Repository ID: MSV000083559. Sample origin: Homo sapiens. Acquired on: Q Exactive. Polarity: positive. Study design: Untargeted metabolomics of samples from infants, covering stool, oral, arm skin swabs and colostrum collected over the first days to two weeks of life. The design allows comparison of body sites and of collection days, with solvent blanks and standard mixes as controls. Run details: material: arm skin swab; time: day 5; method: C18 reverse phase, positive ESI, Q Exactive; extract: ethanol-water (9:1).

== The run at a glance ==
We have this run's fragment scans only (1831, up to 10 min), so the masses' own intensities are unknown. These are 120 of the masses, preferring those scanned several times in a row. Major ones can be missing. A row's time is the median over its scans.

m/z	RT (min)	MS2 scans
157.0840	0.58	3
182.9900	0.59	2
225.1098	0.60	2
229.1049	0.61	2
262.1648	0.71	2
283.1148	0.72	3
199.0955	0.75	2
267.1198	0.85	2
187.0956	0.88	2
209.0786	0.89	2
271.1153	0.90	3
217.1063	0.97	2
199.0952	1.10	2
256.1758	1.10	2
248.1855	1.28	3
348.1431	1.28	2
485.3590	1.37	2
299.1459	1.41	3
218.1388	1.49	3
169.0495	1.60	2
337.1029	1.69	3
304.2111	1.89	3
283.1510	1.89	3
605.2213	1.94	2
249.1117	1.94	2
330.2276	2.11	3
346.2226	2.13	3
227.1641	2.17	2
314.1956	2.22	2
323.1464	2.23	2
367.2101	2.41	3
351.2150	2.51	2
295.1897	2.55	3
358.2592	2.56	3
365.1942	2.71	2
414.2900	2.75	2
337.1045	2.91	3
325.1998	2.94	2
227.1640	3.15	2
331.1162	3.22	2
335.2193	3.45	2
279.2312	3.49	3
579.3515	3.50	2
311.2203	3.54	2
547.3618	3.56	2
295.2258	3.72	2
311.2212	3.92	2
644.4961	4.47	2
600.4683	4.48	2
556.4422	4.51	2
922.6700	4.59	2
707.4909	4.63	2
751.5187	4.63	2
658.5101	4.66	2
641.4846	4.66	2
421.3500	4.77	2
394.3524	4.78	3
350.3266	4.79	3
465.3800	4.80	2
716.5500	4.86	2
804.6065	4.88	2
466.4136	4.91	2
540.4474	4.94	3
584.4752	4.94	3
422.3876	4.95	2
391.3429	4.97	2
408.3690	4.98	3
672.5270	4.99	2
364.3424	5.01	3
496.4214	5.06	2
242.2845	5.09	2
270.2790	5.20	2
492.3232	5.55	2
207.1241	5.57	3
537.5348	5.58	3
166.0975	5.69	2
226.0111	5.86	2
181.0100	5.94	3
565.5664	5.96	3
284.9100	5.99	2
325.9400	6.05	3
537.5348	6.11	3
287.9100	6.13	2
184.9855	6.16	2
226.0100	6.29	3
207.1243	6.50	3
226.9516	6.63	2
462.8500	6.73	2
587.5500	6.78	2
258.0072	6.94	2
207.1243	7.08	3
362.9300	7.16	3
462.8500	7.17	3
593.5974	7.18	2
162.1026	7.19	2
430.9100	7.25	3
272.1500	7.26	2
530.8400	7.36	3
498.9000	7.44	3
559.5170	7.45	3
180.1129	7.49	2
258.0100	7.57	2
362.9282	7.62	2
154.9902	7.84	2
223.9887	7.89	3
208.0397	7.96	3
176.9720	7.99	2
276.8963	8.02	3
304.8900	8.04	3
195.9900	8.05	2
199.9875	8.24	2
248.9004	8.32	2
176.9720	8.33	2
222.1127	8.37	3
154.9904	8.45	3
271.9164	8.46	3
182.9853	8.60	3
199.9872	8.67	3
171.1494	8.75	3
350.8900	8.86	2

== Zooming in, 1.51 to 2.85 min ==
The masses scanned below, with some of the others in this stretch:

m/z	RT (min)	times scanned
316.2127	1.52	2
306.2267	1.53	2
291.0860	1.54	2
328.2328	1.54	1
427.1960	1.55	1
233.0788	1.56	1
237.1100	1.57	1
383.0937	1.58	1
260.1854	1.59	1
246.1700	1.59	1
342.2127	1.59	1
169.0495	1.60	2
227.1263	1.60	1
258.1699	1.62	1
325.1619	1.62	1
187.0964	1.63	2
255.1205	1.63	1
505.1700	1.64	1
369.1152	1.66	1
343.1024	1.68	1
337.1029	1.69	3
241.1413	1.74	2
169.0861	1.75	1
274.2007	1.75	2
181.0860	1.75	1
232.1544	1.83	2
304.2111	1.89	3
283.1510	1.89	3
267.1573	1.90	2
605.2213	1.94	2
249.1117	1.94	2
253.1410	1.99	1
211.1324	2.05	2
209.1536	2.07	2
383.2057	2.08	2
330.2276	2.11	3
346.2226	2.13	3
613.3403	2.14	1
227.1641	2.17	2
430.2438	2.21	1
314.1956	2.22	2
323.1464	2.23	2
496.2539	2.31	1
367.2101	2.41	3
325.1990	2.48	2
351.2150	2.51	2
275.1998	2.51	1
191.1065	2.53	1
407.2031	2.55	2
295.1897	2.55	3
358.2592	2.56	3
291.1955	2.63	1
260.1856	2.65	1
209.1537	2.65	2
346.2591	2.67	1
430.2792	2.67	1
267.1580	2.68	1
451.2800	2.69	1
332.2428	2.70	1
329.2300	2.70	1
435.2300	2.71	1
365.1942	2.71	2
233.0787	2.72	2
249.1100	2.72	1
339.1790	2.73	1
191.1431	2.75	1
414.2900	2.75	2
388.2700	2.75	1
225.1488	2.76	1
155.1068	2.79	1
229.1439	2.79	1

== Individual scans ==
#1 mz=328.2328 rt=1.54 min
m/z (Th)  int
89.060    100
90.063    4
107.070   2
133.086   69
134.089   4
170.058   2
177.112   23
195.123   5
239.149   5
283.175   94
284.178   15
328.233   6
Tentatively CCOCCOCCOCCOCCOCCOCCO (C14H30O7, [M+NH4]+). Class: Organooxygen compounds.
Peak formulas, by exact mass: 89.060 C4H9O2+; 133.086 C6H13O3+; 177.112 C8H17O4+; 195.123 C8H19O5+; 239.149 C10H23O6+ loss of C4H11NO; 283.175 C12H27O7+ loss of C2H7N; 328.233 C14H34NO7+ (precursor)
Candidates for C14H30O7 [M+NH4]+, with the chance of each: CCOCCOCCOCCOCCOCCOCCO: 0.63; none of these: 0.37

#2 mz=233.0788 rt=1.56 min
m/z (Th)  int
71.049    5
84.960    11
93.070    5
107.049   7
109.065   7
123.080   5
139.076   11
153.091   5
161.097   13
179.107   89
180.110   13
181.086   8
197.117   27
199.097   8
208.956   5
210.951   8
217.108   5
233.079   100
Tentative composition C11H14NaO4+. A better scan would help confirm this. Much of the strong signal is not assigned to this ion.

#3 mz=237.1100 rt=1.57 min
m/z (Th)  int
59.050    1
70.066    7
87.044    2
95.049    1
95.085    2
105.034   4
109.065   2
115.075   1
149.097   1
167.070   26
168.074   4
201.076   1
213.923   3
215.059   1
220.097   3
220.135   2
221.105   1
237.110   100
Low-mass fragments fit 95.085 C7H11+, 87.044 C4H7O2+, 70.066 C4H8N+. Possible markers: 70.066 (proline immonium).

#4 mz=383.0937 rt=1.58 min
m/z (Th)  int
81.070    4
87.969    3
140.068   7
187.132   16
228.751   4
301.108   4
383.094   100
Tentative composition C15H20NaO10+. A better scan would help confirm this.

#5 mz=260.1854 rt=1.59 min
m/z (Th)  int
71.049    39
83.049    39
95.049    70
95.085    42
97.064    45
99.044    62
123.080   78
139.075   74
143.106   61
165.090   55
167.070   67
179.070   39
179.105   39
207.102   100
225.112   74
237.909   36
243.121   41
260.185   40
C13H26NO4+; most likely C13H22O4 as [M+NH4]+. No structure assigned. A better scan would help confirm this.
Peak formulas, by exact mass: 71.049 C4H7O+; 83.049 C5H7O+; 95.049 C6H7O+; 95.085 C7H11+; 97.064 C6H9O+; 99.044 C5H7O2+; 123.080 C8H11O+; 139.075 C8H11O2+; 143.106 C8H15O2+; 165.090 C10H13O2+; 260.185 C13H26NO4+ (precursor)

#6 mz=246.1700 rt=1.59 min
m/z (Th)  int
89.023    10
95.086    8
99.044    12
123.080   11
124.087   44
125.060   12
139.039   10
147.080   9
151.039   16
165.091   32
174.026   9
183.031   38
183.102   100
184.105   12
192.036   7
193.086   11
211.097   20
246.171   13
C12H24NO4+; most likely C12H20O4 as [M+NH4]+. No structure assigned.
Peak formulas, by exact mass: 89.023 C3H5O3+; 95.086 C7H11+; 99.044 C5H7O2+; 123.080 C8H11O+; 125.060 C7H9O2+; 147.080 C10H11O+; 165.091 C10H13O2+; 183.102 C10H15O3+; 246.171 C12H24NO4+ (precursor)

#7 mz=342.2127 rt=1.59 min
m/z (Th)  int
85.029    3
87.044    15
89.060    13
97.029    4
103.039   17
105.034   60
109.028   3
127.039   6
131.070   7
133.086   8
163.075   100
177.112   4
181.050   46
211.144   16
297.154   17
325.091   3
C14H32NO8+; most likely C14H28O8 as [M+NH4]+. No structure assigned. A better scan would help confirm this.
Peak formulas, by exact mass: 87.044 C4H7O2+; 89.060 C4H9O2+; 97.029 C5H5O2+; 103.039 C4H7O3+; 105.034 C7H5O+; 127.039 C6H7O3+; 131.070 C6H11O3+; 133.086 C6H13O3+; 163.075 C10H11O2+; 181.050 C9H9O4+; 297.154 C12H25O8+ loss of C2H7N
Candidates for C14H28O8 [M+NH4]+, with the chance of each: CCOC(=O)COCCOCCOCCOCCOCCO: 0.10; none of these: 0.90

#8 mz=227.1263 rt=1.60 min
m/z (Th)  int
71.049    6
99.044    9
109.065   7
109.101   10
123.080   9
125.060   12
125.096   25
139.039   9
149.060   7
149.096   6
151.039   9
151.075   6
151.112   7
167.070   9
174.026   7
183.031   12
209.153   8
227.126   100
Low-mass fragments fit 149.096 C10H13O+, 109.101 C8H13+, 71.049 C4H7O+.

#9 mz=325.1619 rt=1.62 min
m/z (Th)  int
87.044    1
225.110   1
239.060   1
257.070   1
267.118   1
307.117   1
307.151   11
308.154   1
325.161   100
C15H26NaO6+; most likely C15H26O6 as [M+Na]+. No structure assigned.
Peak formulas, by exact mass: 87.044 C4H7O2+; 225.110 C10H18NaO4+; 307.151 C15H24NaO5+ loss of H2O; 325.161 C15H26NaO6+ (precursor)

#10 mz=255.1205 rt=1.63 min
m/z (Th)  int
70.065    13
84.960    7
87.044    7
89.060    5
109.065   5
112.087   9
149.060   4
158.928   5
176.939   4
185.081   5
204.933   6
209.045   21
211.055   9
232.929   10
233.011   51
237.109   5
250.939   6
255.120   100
Mass differences fit H2O to 237.109. Low-mass fragments fit 89.060 C4H9O2+, 87.044 C4H7O2+, 70.065 C4H8N+. Possible markers: 70.065 (proline immonium).

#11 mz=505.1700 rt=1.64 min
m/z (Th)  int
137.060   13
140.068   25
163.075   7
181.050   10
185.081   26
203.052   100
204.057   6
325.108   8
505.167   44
Likely Hovetrichoside A, COc1cc(C(CO)C(OC2OC(CO)C(O)C(O)C2O)c2ccc(O)c(OC)c2)ccc1O or a close isomer (C23H30O11, [M+Na]+).
Peak formulas, by exact mass: 137.060 C8H9O2+; 163.075 C10H11O2+; 181.050 C9H9O4+; 185.081 C9H13O4+; 203.052 C6H12NaO6+; 505.167 C23H30NaO11+ (precursor)
Candidates for C23H30O11 [M+Na]+, with the chance of each: Hovetrichoside A, COc1cc(C(CO)C(OC2OC(CO)C(O)C(O)C2O)c2ccc(O)c(OC)c2)ccc1O: 0.29; none of these: 0.71

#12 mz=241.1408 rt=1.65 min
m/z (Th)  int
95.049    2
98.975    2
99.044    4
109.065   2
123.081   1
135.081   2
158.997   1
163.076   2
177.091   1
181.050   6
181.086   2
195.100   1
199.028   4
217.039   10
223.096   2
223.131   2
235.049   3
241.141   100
Composition C11H22NaO4+; not identified further. Another ion of the same compound would help confirm this.

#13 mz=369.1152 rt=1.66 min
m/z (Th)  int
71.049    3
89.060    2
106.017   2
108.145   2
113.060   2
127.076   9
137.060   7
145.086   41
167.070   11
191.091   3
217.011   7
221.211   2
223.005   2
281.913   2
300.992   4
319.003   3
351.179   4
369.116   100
C15H22NaO9+; most likely C15H22O9 as [M+Na]+. No structure assigned. A better scan would help confirm this.
Peak formulas, by exact mass: 71.049 C4H7O+; 89.060 C4H9O2+; 113.060 C6H9O2+; 127.076 C7H11O2+; 137.060 C8H9O2+; 145.086 C7H13O3+; 167.070 C9H11O3+; 191.091 C8H15O5+; 369.116 C15H22NaO9+ (precursor)

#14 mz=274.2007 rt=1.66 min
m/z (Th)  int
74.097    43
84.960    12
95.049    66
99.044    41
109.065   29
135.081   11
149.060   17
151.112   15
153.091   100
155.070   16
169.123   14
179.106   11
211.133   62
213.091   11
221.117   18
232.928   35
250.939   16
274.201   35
Tentative composition C14H28NO4+. A better scan would help confirm this.
Peak formulas, by exact mass: 95.049 C6H7O+; 99.044 C5H7O2+; 109.065 C7H9O+; 135.081 C9H11O+; 149.060 C9H9O2+; 169.123 C10H17O2+; 179.106 C11H15O2+; 211.133 C12H19O3+; 274.201 C14H28NO4+ (precursor)

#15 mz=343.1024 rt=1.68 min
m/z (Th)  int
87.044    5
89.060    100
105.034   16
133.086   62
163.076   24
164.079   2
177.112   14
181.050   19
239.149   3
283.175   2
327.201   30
Tentatively COc1cc(C(=O)OCC2OC(O)C(O)C(O)C2O)cc(OC)c1O or a related isomer (C15H20O10, [M+H-H2O]+). A better scan would help confirm this.
Peak formulas, by exact mass: 87.044 C4H7O2+; 89.060 C4H9O2+; 105.034 C7H5O+; 133.086 C6H13O3+; 163.076 C10H11O2+; 181.050 C9H9O4+
Candidates for C15H20O10 [M+H-H2O]+, with the chance of each: COc1cc(C(=O)OCC2OC(O)C(O)C(O)C2O)cc(OC)c1O: 0.34; Benzoic acid + 1O, 2MeO, O-Hex, COc1cc(C(=O)OC2OC(CO)C(O)C(O)C2O)cc(OC)c1O: 0.05; none of these: 0.61

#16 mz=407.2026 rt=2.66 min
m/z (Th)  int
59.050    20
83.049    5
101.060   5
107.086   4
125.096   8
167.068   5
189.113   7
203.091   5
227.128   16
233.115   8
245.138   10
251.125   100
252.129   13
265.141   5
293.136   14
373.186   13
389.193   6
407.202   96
C20H32NaO7+; most likely C20H32O7 as [M+Na]+. No structure assigned. A better scan would help confirm this.
Peak formulas, by exact mass: 59.050 C3H7O+; 83.049 C5H7O+; 101.060 C5H9O2+; 107.086 C8H11+; 125.096 C8H13O+; 167.068 C7H12NaO3+; 189.113 C9H17O4+; 203.091 C9H15O5+; 227.128 C12H19O4+; 233.115 C12H18NaO3+; 245.138 C12H21O5+; 251.125 C12H20NaO4+; 265.141 C13H22NaO4+; 293.136 C14H22NaO5+; 389.193 C20H30NaO6+ loss of H2O; 407.202 C20H32NaO7+ (precursor)

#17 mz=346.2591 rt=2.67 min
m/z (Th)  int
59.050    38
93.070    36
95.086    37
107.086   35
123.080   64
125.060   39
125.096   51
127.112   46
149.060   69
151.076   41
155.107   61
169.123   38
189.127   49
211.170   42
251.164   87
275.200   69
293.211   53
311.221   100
Tentative composition C18H36NO5+. A better scan would help confirm this.
Peak formulas, by exact mass: 59.050 C3H7O+; 93.070 C7H9+; 95.086 C7H11+; 107.086 C8H11+; 123.080 C8H11O+; 125.060 C7H9O2+; 125.096 C8H13O+; 127.112 C8H15O+; 149.060 C9H9O2+; 151.076 C9H11O2+; 155.107 C9H15O2+; 169.123 C10H17O2+; 189.127 C13H17O+; 211.170 C13H23O2+; 251.164 C15H23O3+; 275.200 C18H27O2+; 293.211 C18H29O3+ loss of 2 H2O + NH3; 311.221 C18H31O4+ loss of H2O + NH3

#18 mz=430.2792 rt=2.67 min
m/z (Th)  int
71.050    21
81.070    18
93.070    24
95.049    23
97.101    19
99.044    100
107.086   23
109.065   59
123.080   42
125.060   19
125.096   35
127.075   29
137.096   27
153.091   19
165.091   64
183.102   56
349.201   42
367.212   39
C22H40NO7+; most likely C22H36O7 as [M+NH4]+. No structure assigned. A better scan would help confirm this.
Peak formulas, by exact mass: 71.050 C4H7O+; 81.070 C6H9+; 93.070 C7H9+; 95.049 C6H7O+; 97.101 C7H13+; 99.044 C5H7O2+; 107.086 C8H11+; 109.065 C7H9O+; 123.080 C8H11O+; 125.060 C7H9O2+; 125.096 C8H13O+; 127.075 C7H11O2+; 137.096 C9H13O+; 153.091 C9H13O2+; 165.091 C10H13O2+; 183.102 C10H15O3+; 349.201 C20H29O5+; 367.212 C20H31O6+

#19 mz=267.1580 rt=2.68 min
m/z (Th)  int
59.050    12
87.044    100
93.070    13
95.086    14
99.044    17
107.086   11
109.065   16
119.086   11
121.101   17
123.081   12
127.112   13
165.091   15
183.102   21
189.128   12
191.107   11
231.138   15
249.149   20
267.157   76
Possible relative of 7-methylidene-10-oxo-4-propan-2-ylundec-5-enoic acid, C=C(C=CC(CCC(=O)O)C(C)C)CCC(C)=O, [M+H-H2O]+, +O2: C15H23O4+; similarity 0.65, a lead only. Ranked ion formulas (unconfirmed): C15H23O4+, score 0.86. Under C15H23O4+: fragments: 249.149 C15H21O3+, 231.138 C15H19O2+, 191.107 C12H15O2+, 189.128 C13H17O+, 183.102 C10H15O3+, 165.091 C10H13O2+, 127.112 C8H15O+, 123.081 C8H11O+, 121.101 C9H13+, 119.086 C9H11+, 109.065 C7H9O+, 107.086 C8H11+, 99.044 C5H7O2+, 95.086 C7H11+, 93.070 C7H9+, 87.044 C4H7O2+, 59.050 C3H7O+. Mass differences fit H2O to 249.149, C6H10O4 to 121.101.

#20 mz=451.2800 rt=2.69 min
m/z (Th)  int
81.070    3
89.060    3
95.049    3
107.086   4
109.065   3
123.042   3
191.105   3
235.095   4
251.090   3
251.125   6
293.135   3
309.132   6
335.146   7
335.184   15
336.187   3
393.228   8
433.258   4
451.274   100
Low-mass fragments fit 109.065 C7H9O+, 107.086 C8H11+, 89.060 C4H9O2+, 81.070 C6H9+. Possible markers: 89.060 (polyethylene glycol unit).

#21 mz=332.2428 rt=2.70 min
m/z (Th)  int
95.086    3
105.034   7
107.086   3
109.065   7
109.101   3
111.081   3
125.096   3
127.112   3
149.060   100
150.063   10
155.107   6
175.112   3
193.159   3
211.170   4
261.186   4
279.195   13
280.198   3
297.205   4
C17H34NO5+; most likely C17H30O5 as [M+NH4]+. No structure assigned.
Peak formulas, by exact mass: 105.034 C7H5O+; 109.065 C7H9O+; 149.060 C9H9O2+; 155.107 C9H15O2+; 279.195 C17H27O3+ loss of 2 H2O + NH3

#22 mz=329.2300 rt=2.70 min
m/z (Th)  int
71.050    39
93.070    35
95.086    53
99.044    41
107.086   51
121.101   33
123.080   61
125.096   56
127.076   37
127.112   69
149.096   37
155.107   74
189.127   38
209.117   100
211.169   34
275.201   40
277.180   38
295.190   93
C18H33O5+; most likely C18H32O5 as [M+H]+. No structure assigned.
Peak formulas, by exact mass: 71.050 C4H7O+; 93.070 C7H9+; 95.086 C7H11+; 99.044 C5H7O2+; 107.086 C8H11+; 121.101 C9H13+; 123.080 C8H11O+; 125.096 C8H13O+; 127.076 C7H11O2+; 127.112 C8H15O+; 149.096 C10H13O+; 155.107 C9H15O2+; 211.169 C13H23O2+; 275.201 C18H27O2+ loss of 3 H2O; 277.180 C17H25O3+; 295.190 C17H27O4+

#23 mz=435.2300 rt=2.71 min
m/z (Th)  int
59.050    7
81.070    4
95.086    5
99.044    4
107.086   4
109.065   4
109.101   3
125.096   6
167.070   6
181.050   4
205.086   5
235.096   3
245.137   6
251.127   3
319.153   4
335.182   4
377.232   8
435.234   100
Ranked ion formulas (unconfirmed): C24H36O5P+, score 0.18. Low-mass fragments fit 125.096 C8H13O+, 109.101 C8H13+, 107.086 C8H11+, 95.086 C7H11+, 81.070 C6H9+, 59.050 C3H7O+.

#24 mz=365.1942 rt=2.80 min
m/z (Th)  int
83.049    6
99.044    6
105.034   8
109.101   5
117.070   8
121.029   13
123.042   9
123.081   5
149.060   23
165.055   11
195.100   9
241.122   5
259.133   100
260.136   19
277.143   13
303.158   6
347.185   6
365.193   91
Tentative composition C20H29O6+. A better scan would help confirm this.
Peak formulas, by exact mass: 83.049 C5H7O+; 99.044 C5H7O2+; 105.034 C7H5O+; 109.101 C8H13+; 117.070 C9H9+; 121.029 C7H5O2+; 123.081 C8H11O+; 149.060 C9H9O2+; 165.055 C9H9O3+; 259.133 C16H19O3+; 277.143 C16H21O4+ loss of C4H8O2; 303.158 C18H23O4+ loss of C2H6O2; 347.185 C20H27O5+ loss of H2O; 365.193 C20H29O6+ (precursor)

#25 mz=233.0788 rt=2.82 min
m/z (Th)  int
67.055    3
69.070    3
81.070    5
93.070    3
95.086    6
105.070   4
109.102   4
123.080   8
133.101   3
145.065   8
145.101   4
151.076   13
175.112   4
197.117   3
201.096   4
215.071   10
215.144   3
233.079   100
C11H14NaO4+; most likely C11H14O4 as [M+Na]+. No structure assigned.
Peak formulas, by exact mass: 67.055 C5H7+; 69.070 C5H9+; 81.070 C6H9+; 93.070 C7H9+; 95.086 C7H11+; 105.070 C8H9+; 109.102 C8H13+; 123.080 C8H11O+; 145.065 C10H9O+; 151.076 C9H11O2+ loss of C2H3NaO2; 233.079 C11H14NaO4+ (precursor)
Candidates for C11H14O4 [M+Na]+, with the chance of each: COc1ccc(CCC(=O)O)cc1OC: 0.13; none of these: 0.87

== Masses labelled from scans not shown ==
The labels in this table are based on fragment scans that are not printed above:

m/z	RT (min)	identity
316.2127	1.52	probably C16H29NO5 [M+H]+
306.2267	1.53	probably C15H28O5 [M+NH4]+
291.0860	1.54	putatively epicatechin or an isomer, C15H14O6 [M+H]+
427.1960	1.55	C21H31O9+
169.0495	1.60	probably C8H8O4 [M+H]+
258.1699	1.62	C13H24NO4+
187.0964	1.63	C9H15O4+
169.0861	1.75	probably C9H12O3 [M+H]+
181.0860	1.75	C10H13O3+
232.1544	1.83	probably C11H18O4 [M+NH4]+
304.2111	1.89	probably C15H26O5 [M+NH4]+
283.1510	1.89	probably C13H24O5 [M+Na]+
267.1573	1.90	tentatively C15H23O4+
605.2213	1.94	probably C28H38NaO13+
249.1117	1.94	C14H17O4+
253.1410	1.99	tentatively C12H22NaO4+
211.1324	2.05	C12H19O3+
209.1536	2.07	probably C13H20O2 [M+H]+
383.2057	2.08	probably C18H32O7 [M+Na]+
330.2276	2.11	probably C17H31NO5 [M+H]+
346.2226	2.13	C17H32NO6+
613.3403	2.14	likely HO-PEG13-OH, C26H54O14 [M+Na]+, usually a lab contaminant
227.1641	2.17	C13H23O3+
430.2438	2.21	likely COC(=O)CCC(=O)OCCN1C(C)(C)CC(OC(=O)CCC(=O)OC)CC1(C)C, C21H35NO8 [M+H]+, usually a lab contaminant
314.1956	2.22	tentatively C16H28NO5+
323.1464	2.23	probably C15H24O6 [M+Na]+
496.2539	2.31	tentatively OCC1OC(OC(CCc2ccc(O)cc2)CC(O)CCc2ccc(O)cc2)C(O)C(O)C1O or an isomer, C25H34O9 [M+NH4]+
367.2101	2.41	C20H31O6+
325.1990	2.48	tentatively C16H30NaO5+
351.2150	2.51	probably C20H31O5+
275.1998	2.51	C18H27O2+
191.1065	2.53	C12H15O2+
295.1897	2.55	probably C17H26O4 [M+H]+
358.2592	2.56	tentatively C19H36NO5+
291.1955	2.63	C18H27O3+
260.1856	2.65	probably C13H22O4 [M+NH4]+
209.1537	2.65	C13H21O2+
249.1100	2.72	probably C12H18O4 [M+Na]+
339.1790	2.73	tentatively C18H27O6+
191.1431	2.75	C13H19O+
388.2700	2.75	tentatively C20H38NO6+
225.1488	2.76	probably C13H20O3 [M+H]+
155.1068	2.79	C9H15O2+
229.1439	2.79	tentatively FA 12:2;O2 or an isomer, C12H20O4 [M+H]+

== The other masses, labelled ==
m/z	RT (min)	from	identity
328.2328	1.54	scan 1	tentatively CCOCCOCCOCCOCCOCCOCCO, C14H30O7 [M+NH4]+, usually a lab contaminant
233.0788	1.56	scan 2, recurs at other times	tentatively C11H14NaO4+ (the spectrum may be mixed) (perhaps background, or a peak's tail)
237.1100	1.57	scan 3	unknown
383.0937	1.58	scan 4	tentatively C15H20NaO10+
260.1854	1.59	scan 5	probably C13H22O4 [M+NH4]+
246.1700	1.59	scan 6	probably C12H20O4 [M+NH4]+
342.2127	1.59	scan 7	probably C14H28O8 [M+NH4]+
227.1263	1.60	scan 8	unknown
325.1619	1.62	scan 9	probably C15H26O6 [M+Na]+
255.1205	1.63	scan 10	unknown
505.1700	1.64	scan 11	likely Hovetrichoside A or an isomer, C23H30O11 [M+Na]+
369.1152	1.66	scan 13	probably C15H22O9 [M+Na]+
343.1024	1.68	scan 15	tentatively COc1cc(C(=O)OCC2OC(O)C(O)C(O)C2O)cc(OC)c1O or an isomer, C15H20O10 [M+H-H2O]+
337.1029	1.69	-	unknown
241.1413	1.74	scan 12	probably C11H22NaO4+
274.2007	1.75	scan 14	tentatively C14H28NO4+
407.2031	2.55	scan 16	probably C20H32O7 [M+Na]+
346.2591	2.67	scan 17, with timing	probably [M+NH4]+ of the molecule that gives 329.2300 (C18H32O5)
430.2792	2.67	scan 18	probably C22H36O7 [M+NH4]+
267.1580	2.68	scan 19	unknown
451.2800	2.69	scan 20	unknown
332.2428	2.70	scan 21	probably C17H30O5 [M+NH4]+
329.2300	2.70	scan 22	probably C18H32O5 [M+H]+
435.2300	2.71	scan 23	unknown
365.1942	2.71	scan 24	tentatively C20H29O6+
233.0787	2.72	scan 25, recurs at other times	probably C11H14O4 [M+Na]+ (perhaps background, or a peak's tail)
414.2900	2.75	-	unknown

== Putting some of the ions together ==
- At 2.70 min, 2 masses probably come from one molecule, C18H32O5: 329.2300 [M+H]+ and 346.2591 [M+NH4]+.